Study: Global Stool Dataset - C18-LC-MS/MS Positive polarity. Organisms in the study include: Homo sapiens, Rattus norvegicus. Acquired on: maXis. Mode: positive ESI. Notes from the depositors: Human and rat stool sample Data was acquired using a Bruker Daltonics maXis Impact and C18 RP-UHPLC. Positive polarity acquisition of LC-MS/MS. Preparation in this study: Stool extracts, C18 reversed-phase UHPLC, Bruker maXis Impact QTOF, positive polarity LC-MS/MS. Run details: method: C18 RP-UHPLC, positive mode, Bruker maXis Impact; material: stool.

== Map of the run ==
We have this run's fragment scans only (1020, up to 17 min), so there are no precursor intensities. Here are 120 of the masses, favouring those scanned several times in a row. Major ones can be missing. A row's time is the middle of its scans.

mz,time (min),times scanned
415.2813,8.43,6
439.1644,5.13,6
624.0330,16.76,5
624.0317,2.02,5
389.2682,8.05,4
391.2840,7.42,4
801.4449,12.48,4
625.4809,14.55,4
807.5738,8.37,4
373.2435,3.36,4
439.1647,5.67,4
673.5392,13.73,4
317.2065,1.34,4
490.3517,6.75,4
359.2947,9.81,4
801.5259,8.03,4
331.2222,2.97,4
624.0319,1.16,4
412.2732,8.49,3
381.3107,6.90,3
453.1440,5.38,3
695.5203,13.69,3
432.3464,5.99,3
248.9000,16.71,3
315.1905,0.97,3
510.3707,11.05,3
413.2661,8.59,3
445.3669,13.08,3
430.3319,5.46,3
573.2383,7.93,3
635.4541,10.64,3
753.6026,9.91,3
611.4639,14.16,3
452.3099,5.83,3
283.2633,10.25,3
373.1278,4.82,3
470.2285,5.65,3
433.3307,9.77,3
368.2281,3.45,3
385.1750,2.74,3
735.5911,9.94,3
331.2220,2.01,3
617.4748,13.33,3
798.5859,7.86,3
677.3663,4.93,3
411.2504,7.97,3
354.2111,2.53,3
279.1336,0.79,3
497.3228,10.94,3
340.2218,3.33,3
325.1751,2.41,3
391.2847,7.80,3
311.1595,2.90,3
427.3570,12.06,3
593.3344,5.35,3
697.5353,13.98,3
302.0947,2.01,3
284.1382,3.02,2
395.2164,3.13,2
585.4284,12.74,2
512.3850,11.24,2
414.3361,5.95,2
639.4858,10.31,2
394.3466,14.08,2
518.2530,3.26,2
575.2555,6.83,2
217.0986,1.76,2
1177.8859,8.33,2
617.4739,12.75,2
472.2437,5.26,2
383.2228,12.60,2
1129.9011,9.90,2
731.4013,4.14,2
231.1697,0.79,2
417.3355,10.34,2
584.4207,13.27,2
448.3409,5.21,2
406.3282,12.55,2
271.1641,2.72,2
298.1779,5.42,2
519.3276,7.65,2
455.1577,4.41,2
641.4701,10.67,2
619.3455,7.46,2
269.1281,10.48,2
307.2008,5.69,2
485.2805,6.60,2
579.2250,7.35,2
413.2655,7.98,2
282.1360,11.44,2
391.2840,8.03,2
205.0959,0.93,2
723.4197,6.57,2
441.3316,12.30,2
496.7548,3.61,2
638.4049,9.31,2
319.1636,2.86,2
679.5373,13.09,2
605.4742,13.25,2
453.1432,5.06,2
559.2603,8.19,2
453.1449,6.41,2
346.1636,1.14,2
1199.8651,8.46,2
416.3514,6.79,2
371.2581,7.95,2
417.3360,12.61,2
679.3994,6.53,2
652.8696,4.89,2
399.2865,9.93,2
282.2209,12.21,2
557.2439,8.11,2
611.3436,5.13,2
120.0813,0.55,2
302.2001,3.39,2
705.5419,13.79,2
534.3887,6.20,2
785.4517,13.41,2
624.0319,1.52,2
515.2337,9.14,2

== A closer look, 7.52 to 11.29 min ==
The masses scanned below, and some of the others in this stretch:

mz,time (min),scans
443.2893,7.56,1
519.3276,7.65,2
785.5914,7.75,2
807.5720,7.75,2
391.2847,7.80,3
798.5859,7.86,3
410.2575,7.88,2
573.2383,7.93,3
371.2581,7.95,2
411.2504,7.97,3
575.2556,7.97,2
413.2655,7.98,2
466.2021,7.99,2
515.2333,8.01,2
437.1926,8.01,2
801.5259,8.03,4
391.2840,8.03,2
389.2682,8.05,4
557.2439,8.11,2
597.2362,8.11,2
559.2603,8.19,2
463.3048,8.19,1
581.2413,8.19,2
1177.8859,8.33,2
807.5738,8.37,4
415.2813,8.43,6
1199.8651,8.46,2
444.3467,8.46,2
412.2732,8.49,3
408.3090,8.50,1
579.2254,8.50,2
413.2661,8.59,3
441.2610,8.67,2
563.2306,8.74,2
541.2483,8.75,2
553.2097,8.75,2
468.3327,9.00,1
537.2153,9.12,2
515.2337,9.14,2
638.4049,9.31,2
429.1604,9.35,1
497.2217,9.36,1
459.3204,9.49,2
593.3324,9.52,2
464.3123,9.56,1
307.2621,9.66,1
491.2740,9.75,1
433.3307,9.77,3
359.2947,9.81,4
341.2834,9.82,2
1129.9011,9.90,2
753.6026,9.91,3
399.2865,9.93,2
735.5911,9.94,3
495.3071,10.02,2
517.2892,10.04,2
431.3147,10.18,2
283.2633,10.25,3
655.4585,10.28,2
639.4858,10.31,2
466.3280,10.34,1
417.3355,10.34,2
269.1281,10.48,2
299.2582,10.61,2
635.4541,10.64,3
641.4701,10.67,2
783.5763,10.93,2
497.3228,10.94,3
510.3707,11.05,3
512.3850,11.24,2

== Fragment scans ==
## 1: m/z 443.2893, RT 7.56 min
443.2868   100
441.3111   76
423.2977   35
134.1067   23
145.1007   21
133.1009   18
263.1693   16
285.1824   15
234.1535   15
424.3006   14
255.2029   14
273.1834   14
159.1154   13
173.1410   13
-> Tentative composition C26H39N2O4+. A better scan would help confirm this.

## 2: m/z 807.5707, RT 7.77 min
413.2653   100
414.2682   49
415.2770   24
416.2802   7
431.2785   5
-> Ion formula C48H80NaO8+; adduct and structure open. A better scan would help confirm this. Estimated probability 0.95.
Peak formulas, by exact mass:
431.2785 C26H39O5+
413.2653 C24H38NaO4+

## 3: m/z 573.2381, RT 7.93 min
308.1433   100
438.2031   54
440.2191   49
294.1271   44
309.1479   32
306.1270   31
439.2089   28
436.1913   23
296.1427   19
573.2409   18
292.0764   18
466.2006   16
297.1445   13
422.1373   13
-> Likely formula C33H33FN2O6 ([M+H]+, ion C33H34FN2O6+). Estimated probability 0.73.
Peak formulas, by exact mass:
573.2409 C33H34FN2O6+ (precursor)
440.2191 C29H30NO3+ (loss of C4H4FNO3)
439.2089 C26H31O6+ (loss of C7H3FN2)
292.0764 C18H11FNO2+

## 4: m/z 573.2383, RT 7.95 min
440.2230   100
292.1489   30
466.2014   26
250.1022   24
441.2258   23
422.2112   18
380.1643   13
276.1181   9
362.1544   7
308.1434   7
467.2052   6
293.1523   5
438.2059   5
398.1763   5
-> Likely formula C33H33FN2O6 ([M+H]+, ion C33H34FN2O6+).

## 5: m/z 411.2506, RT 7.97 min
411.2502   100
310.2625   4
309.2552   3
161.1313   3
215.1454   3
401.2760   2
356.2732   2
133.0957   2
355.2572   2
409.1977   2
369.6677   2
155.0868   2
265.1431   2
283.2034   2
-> Tentative composition C24H36NaO4+.

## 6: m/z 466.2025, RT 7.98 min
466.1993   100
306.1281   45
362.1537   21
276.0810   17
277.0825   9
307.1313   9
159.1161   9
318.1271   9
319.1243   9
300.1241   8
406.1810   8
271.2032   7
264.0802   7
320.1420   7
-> Likely formula C27H28FNO5 ([M+H]+, ion C27H29FNO5+). A better scan would help confirm this. Estimated probability 0.85.
Peak formulas, by exact mass:
466.1993 C27H29FNO5+ (precursor)
406.1810 C25H25FNO3+ (loss of C2H4O2)
320.1420 C24H18N+
306.1281 C20H17FNO+ (loss of C7H12O4)
300.1241 C14H19FNO5+ (loss of C13H10)
276.0810 C18H11FNO+ (loss of C9H18O4)
264.0802 C17H11FNO+
159.1161 C12H15+
Ranked candidates:
CC(C)c1c(C(=O)O)c(-c2ccccc2)c(-c2ccc(F)cc2)n1CCC1CC(O)CC(=O)O1 as [M+H]+ 0.07
CC(C)n1c(CCC2CC(O)CC(=O)O2)c(-c2ccc(F)cc2)c(-c2ccccc2)c1C(=O)O as [M+H]+ 0.06
CC(C)c1c2c(c(-c3ccc(F)cc3)n1CCC(O)CC(O)CC(=O)O)-c1ccccc1C2=O as [M+H]+ (in silico) 0.06
CC(C)c1c(C(=O)O)c(-c2ccccc2)c(-c2ccc(F)cc2)n1CCC(O)CC(O)CC(=O)O as [M+H-H2O]+ 0.03
none of these 0.78

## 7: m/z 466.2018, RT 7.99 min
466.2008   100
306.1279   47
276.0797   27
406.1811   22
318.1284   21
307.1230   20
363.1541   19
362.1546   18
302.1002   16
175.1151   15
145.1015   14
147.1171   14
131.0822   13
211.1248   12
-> Ion formula C27H29FNO5+; adduct and structure open. A better scan would help confirm this.

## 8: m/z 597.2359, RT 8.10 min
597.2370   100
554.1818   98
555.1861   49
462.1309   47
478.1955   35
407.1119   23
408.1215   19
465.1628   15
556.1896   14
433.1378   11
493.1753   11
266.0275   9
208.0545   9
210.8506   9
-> [M+Na]+ of C33H35FN2O6; a weak lead is ortho-Hydroxyatorvastatin, CC(C)c1c(C(=O)Nc2ccccc2O)c(-c2ccccc2)c(-c2ccc(F)cc2)n1CCC(O)CC(O)CC(=O)O or something close to it. A better scan would help confirm this. Estimated probability 0.67.
Peak formulas, by exact mass:
597.2370 C33H35FN2NaO6+ (precursor)
554.1818 C30H28FN2NaO6+•
478.1955 C29H29NNaO4+ (loss of C4H6FNO2)
208.0545 C14H7FN+
Ranked candidates for C33H35FN2O6 [M+Na]+:
ortho-Hydroxyatorvastatin, CC(C)c1c(C(=O)Nc2ccccc2O)c(-c2ccccc2)c(-c2ccc(F)cc2)n1CCC(O)CC(O)CC(=O)O 0.29
para-Hydroxyatorvastatin, CC(C)c1c(C(=O)Nc2ccc(O)cc2)c(-c2ccccc2)c(-c2ccc(F)cc2)n1CCC(O)CC(O)CC(=O)O 0.13
CC(C)c1c(C(=O)Nc2cccc(O)c2)c(-c2ccccc2)c(-c2ccc(F)cc2)n1CCC(O)CC(O)CC(=O)O 0.03
none of these 0.55

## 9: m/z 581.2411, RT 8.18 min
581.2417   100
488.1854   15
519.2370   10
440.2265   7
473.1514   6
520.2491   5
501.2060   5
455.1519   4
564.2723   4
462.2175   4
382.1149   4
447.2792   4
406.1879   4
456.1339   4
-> Tentative composition C33H35FN2NaO5+. Estimated probability 0.56.
Peak formulas, by exact mass:
581.2417 C33H35FN2NaO5+ (precursor)
501.2060 C31H30FO5+ (loss of C2H5N2Na)
488.1854 C29H27FNO5+ (loss of C4H8NNa)
455.1519 C28H22FNO4+•
382.1149 C23H19NaO4+•

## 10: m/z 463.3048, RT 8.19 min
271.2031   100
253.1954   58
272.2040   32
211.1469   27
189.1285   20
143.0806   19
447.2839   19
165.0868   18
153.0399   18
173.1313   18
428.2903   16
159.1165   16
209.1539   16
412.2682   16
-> Tentative composition C27H43O6+. Much of the strong signal is not assigned to this ion.

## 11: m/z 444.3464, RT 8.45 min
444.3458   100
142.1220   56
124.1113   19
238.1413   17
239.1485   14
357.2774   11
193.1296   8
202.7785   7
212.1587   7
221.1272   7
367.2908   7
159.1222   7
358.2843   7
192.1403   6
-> Ion formula C28H46NO3+; adduct and structure open.

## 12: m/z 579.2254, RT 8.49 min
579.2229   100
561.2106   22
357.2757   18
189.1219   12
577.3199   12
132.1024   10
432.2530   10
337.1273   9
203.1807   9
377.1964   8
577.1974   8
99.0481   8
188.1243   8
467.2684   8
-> Ion formula C33H33FN2NaO5+; adduct and structure open. This ion alone may not settle the call.

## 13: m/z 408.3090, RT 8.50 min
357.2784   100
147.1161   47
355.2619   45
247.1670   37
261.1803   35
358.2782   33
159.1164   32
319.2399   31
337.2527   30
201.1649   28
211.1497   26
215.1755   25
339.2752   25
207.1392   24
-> Ion formula C24H42NO4+; adduct and structure open.

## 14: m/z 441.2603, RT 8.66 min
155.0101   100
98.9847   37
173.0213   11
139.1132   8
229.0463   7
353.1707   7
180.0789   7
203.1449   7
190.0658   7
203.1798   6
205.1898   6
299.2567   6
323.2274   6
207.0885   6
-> Tentative composition C20H42O8P+. Estimated probability 0.52.
Peak formulas, by exact mass:
353.1707 C15H30O7P+ (loss of C5H12O)
299.2567 C18H35O3+ (loss of C2H7O5P)
229.0463 C6H14O7P+
203.1798 C15H23+
173.0213 C3H10O6P+
155.0101 C3H8O5P+
98.9847 H4O4P+
Ranked candidates for C20H41O8P [M+H]+:
CCCCCCCCCCCCCC(=O)OCC(O)COP(=O)(O)OCC(C)O 0.21
CCCCCCCCCCCCCCCC(=O)OC(COCO)COP(=O)(O)O 0.09
none of these 0.70

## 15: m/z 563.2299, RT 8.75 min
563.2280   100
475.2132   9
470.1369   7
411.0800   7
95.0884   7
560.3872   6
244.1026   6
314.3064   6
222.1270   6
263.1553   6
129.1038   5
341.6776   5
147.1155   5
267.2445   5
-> Ion formula C33H33FN2NaO4+; adduct and structure open. This ion alone may not settle the call.

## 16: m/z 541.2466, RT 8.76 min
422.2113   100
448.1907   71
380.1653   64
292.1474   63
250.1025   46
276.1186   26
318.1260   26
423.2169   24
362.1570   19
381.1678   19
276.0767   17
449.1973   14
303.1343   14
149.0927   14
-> Likely atorvastatin lactone, CC(C)c1c(C(=O)Nc2ccccc2)c(-c2ccccc2)c(-c2ccc(F)cc2)n1CCC1CC(O)CC(=O)O1 (C33H33FN2O4, [M+H]+). Estimated probability 0.71.
Peak formulas, by exact mass:
380.1653 C23H23FNO3+ (loss of C10H11NO)
318.1260 C24H16N+
303.1343 C16H19N2O4+
276.1186 C19H15FN+
276.0767 C18H12O3+•
250.1025 C17H13FN+
Ranked candidates for C33H33FN2O4 [M+H]+:
atorvastatin lactone, CC(C)c1c(C(=O)Nc2ccccc2)c(-c2ccccc2)c(-c2ccc(F)cc2)n1CCC1CC(O)CC(=O)O1 0.71
CC(C)c1c(C(=O)Nc2ccccc2)c(-c2ccccc2)c(-c2ccc(F)cc2)n1CCC(O)CC=CC(=O)O 0.09
none of these 0.20

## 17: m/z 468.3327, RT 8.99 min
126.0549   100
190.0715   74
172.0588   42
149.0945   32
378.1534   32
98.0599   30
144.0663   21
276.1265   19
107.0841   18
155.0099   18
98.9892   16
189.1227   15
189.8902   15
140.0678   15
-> Tentative composition C26H46NO6+.

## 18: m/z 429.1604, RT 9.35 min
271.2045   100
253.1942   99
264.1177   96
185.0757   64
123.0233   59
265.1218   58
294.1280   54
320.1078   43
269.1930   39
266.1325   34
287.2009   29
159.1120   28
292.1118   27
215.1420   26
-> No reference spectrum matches. No confident formula.

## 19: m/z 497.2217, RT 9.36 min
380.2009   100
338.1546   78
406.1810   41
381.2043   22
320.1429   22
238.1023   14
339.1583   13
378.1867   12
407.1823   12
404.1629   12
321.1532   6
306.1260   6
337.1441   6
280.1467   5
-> Tentative composition C31H30FN2O3+. Estimated probability 0.77. Likely class: Pyrroles.
Peak formulas, by exact mass:
406.1810 C25H25FNO3+ (loss of C6H5N)
378.1867 C24H25FNO2+ (loss of C7H5NO)
338.1546 C21H21FNO2+ (loss of C10H9NO)
306.1260 C23H16N+ (loss of C8H14FNO3)
238.1023 C16H13FN+

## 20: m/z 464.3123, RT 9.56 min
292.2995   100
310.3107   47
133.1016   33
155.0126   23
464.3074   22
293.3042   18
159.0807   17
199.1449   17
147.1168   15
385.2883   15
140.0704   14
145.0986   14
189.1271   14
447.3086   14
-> Tentatively the lipid LPE O-18:2 (C23H46NO6P, [M+H]+). A better scan would help confirm this. Estimated probability 0.69.
Peak formulas, by exact mass:
464.3074 C23H47NO6P+ (precursor)
310.3107 C20H40NO+ (loss of C3H7O5P)
292.2995 C20H38N+ (loss of C3H9O6P)
189.1271 C13H17O+
159.0807 C11H11O+
147.1168 C11H15+
140.0704 C7H10NO2+
133.1016 C10H13+

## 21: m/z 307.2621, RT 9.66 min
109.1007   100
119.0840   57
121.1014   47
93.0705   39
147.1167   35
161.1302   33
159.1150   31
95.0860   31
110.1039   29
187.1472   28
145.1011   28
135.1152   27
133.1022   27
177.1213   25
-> Ion formula C20H35O2+; adduct and structure open. Much of the strong signal is not assigned to this ion.

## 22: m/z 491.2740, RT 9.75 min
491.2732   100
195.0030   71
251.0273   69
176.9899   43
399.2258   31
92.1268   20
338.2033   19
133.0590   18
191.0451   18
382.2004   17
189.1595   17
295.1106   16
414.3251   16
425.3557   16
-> Tentative composition C22H45NaO8P+. This ion alone may not settle the call.

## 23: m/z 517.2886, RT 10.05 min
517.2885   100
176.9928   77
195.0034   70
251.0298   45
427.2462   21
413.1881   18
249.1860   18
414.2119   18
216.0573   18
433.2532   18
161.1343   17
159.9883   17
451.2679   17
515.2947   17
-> Tentative composition C24H47NaO8P+. A better scan would help confirm this.

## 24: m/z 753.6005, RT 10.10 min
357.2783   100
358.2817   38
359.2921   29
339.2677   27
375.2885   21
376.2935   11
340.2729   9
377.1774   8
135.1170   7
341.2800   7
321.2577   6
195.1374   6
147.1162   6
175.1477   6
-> Tentative composition C48H81O6+. Estimated probability 0.69. Likely class: Steroids and steroid derivatives.
Peak formulas, by exact mass:
375.2885 C24H39O3+
359.2921 C24H39O2+
357.2783 C24H37O2+
339.2677 C24H35O+
321.2577 C24H33+
195.1374 C12H19O2+
175.1477 C13H19+
147.1162 C11H15+
135.1170 C10H15+

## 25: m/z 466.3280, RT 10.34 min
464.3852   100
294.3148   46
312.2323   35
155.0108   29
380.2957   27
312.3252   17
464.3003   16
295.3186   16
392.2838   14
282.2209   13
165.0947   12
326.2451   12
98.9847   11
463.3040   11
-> Tentative composition C23H49NO6P+.

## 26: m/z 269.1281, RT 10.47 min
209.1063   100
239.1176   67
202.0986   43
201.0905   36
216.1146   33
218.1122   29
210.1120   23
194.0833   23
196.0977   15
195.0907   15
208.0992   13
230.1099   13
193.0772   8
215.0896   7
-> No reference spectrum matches. Candidate ion formulas, none certain: C16H17N2O2+ 0.86. If right, neutral C16H16N2O2, [M+H]+. Assuming C16H17N2O2+: peaks explained: 239.1176 C15H15N2O+, 209.1063 C14H13N2+, 201.0905 C13H13O2+, 195.0907 C13H11N2+. Losses from the precursor: CH2O to 239.1176, C2H4O2 to 209.1063.

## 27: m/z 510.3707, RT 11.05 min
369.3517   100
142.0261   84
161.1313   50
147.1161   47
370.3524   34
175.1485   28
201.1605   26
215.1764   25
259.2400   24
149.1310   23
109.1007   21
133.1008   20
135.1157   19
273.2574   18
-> C29H52NO4P, [M+H]+: CC(C)CCCC(C)C1CCC2C3CC=C4CC(OP(=O)(O)OCCN)CCC4(C)C3CCC12C or an isomer (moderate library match).
Peak formulas, by exact mass:
369.3517 C27H45+ (loss of C2H8NO4P)
273.2574 C20H33+
175.1485 C13H19+
161.1313 C12H17+
147.1161 C11H15+
142.0261 C2H9NO4P+
135.1157 C10H15+
133.1008 C10H13+
109.1007 C8H13+

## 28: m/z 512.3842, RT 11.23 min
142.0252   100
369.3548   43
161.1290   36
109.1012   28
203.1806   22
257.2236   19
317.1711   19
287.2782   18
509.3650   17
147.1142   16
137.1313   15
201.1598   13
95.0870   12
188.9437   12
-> Tentative composition C29H55NO4P+.

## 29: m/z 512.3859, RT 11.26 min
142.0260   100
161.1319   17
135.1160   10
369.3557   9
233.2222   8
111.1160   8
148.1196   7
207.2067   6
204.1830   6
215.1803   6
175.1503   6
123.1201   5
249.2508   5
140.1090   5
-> Ion formula C29H55NO4P+; adduct and structure open. Estimated probability 0.95.
Peak formulas, by exact mass:
161.1319 C12H17+
135.1160 C10H15+
111.1160 C8H15+

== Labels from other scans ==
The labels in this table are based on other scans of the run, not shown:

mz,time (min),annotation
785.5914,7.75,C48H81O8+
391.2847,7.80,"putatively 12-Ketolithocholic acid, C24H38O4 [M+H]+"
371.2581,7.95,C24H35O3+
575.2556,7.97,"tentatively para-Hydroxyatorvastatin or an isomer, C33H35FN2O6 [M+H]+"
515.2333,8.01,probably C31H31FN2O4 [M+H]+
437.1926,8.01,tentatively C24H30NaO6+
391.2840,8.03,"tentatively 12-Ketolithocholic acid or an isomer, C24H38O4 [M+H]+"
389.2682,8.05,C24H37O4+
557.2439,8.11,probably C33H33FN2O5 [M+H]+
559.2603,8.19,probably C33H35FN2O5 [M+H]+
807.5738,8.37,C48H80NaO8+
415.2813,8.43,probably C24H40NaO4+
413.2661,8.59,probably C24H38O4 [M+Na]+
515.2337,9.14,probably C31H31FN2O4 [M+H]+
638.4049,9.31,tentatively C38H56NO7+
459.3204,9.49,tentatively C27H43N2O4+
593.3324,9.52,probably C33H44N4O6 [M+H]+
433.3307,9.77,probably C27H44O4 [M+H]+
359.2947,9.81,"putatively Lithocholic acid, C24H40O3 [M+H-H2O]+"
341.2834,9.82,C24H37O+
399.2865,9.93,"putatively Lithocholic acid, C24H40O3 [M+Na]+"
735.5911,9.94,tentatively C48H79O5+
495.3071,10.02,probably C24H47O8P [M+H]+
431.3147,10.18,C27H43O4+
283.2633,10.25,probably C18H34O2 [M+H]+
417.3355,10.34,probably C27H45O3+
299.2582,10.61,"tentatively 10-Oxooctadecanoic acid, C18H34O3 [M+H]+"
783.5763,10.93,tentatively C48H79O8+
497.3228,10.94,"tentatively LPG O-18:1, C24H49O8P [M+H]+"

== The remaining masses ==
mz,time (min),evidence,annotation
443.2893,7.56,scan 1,tentatively C26H39N2O4+
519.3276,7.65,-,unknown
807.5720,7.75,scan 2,probably C48H80NaO8+
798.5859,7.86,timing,probably [2M+NH4]+ of the molecule that gives 391.2847 (putatively 12-Ketolithocholic acid)
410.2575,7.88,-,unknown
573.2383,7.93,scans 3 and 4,probably C33H33FN2O6 [M+H]+
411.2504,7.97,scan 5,tentatively C24H36NaO4+
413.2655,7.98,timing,probably [M+Na]+ of the molecule that gives 391.2840 (tentatively 12-Ketolithocholic acid or an isomer)
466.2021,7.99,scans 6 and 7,probably C27H28FNO5 [M+H]+
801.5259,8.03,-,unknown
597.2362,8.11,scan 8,"tentatively ortho-Hydroxyatorvastatin or an isomer, C33H35FN2O6 [M+Na]+"
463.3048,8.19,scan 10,tentatively C27H43O6+ (the spectrum may be mixed)
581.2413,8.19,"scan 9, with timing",probably [M+Na]+ of the molecule that gives 559.2603 (C33H35FN2O5)
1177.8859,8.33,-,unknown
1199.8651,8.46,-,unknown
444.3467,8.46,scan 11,probably C28H46NO3+
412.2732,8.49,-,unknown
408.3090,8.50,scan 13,probably C24H42NO4+
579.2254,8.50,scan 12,probably C33H33FN2NaO5+
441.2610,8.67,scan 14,tentatively C20H42O8P+
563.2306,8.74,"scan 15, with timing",probably [M+Na]+ of the molecule that gives 541.2483 (likely atorvastatin lactone)
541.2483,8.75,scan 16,"likely atorvastatin lactone, C33H33FN2O4 [M+H]+"
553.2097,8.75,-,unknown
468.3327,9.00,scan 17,tentatively C26H46NO6+
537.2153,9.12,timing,probably [M+Na]+ of the molecule that gives 515.2337 (C31H31FN2O4)
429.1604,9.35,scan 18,unknown
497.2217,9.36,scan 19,tentatively C31H30FN2O3+
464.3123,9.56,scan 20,"tentatively LPE O-18:2, C23H46NO6P [M+H]+"
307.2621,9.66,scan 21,probably C20H35O2+ (the spectrum may be mixed)
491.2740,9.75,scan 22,tentatively C22H45NaO8P+
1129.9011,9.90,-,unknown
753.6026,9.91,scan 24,tentatively C48H81O6+
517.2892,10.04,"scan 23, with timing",probably [M+Na]+ of the molecule that gives 495.3071 (C24H47O8P)
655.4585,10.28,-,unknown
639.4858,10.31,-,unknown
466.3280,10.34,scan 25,tentatively C23H49NO6P+
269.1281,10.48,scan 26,unknown
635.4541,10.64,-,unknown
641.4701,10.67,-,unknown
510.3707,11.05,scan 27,"tentatively CC(C)CCCC(C)C1CCC2C3CC=C4CC(OP(=O)(O)OCCN)CCC4(C)C3CCC12C or an isomer, C29H52NO4P [M+H]+"
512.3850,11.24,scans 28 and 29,tentatively C29H55NO4P+

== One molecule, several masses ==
- At 7.80 min, 2 masses probably come from one molecule, putatively 12-Ketolithocholic acid (C24H38O4): 391.2847 [M+H]+ and 798.5859 [2M+NH4]+.
- At 8.03 min, 2 masses probably come from one molecule, tentatively 12-Ketolithocholic acid or an isomer (C24H38O4): 391.2840 [M+H]+ and 413.2655 [M+Na]+.
- At 8.19 min, 2 masses probably come from one molecule, C33H35FN2O5: 559.2603 [M+H]+ and 581.2413 [M+Na]+.
- At 8.75 min, 2 masses probably come from one molecule, likely atorvastatin lactone (C33H33FN2O4): 541.2483 [M+H]+ and 563.2306 [M+Na]+.
- At 9.14 min, 2 masses probably come from one molecule, C31H31FN2O4: 515.2337 [M+H]+ and 537.2153 [M+Na]+.
- At 10.02 min, 2 masses probably come from one molecule, C24H47O8P: 495.3071 [M+H]+ and 517.2892 [M+Na]+.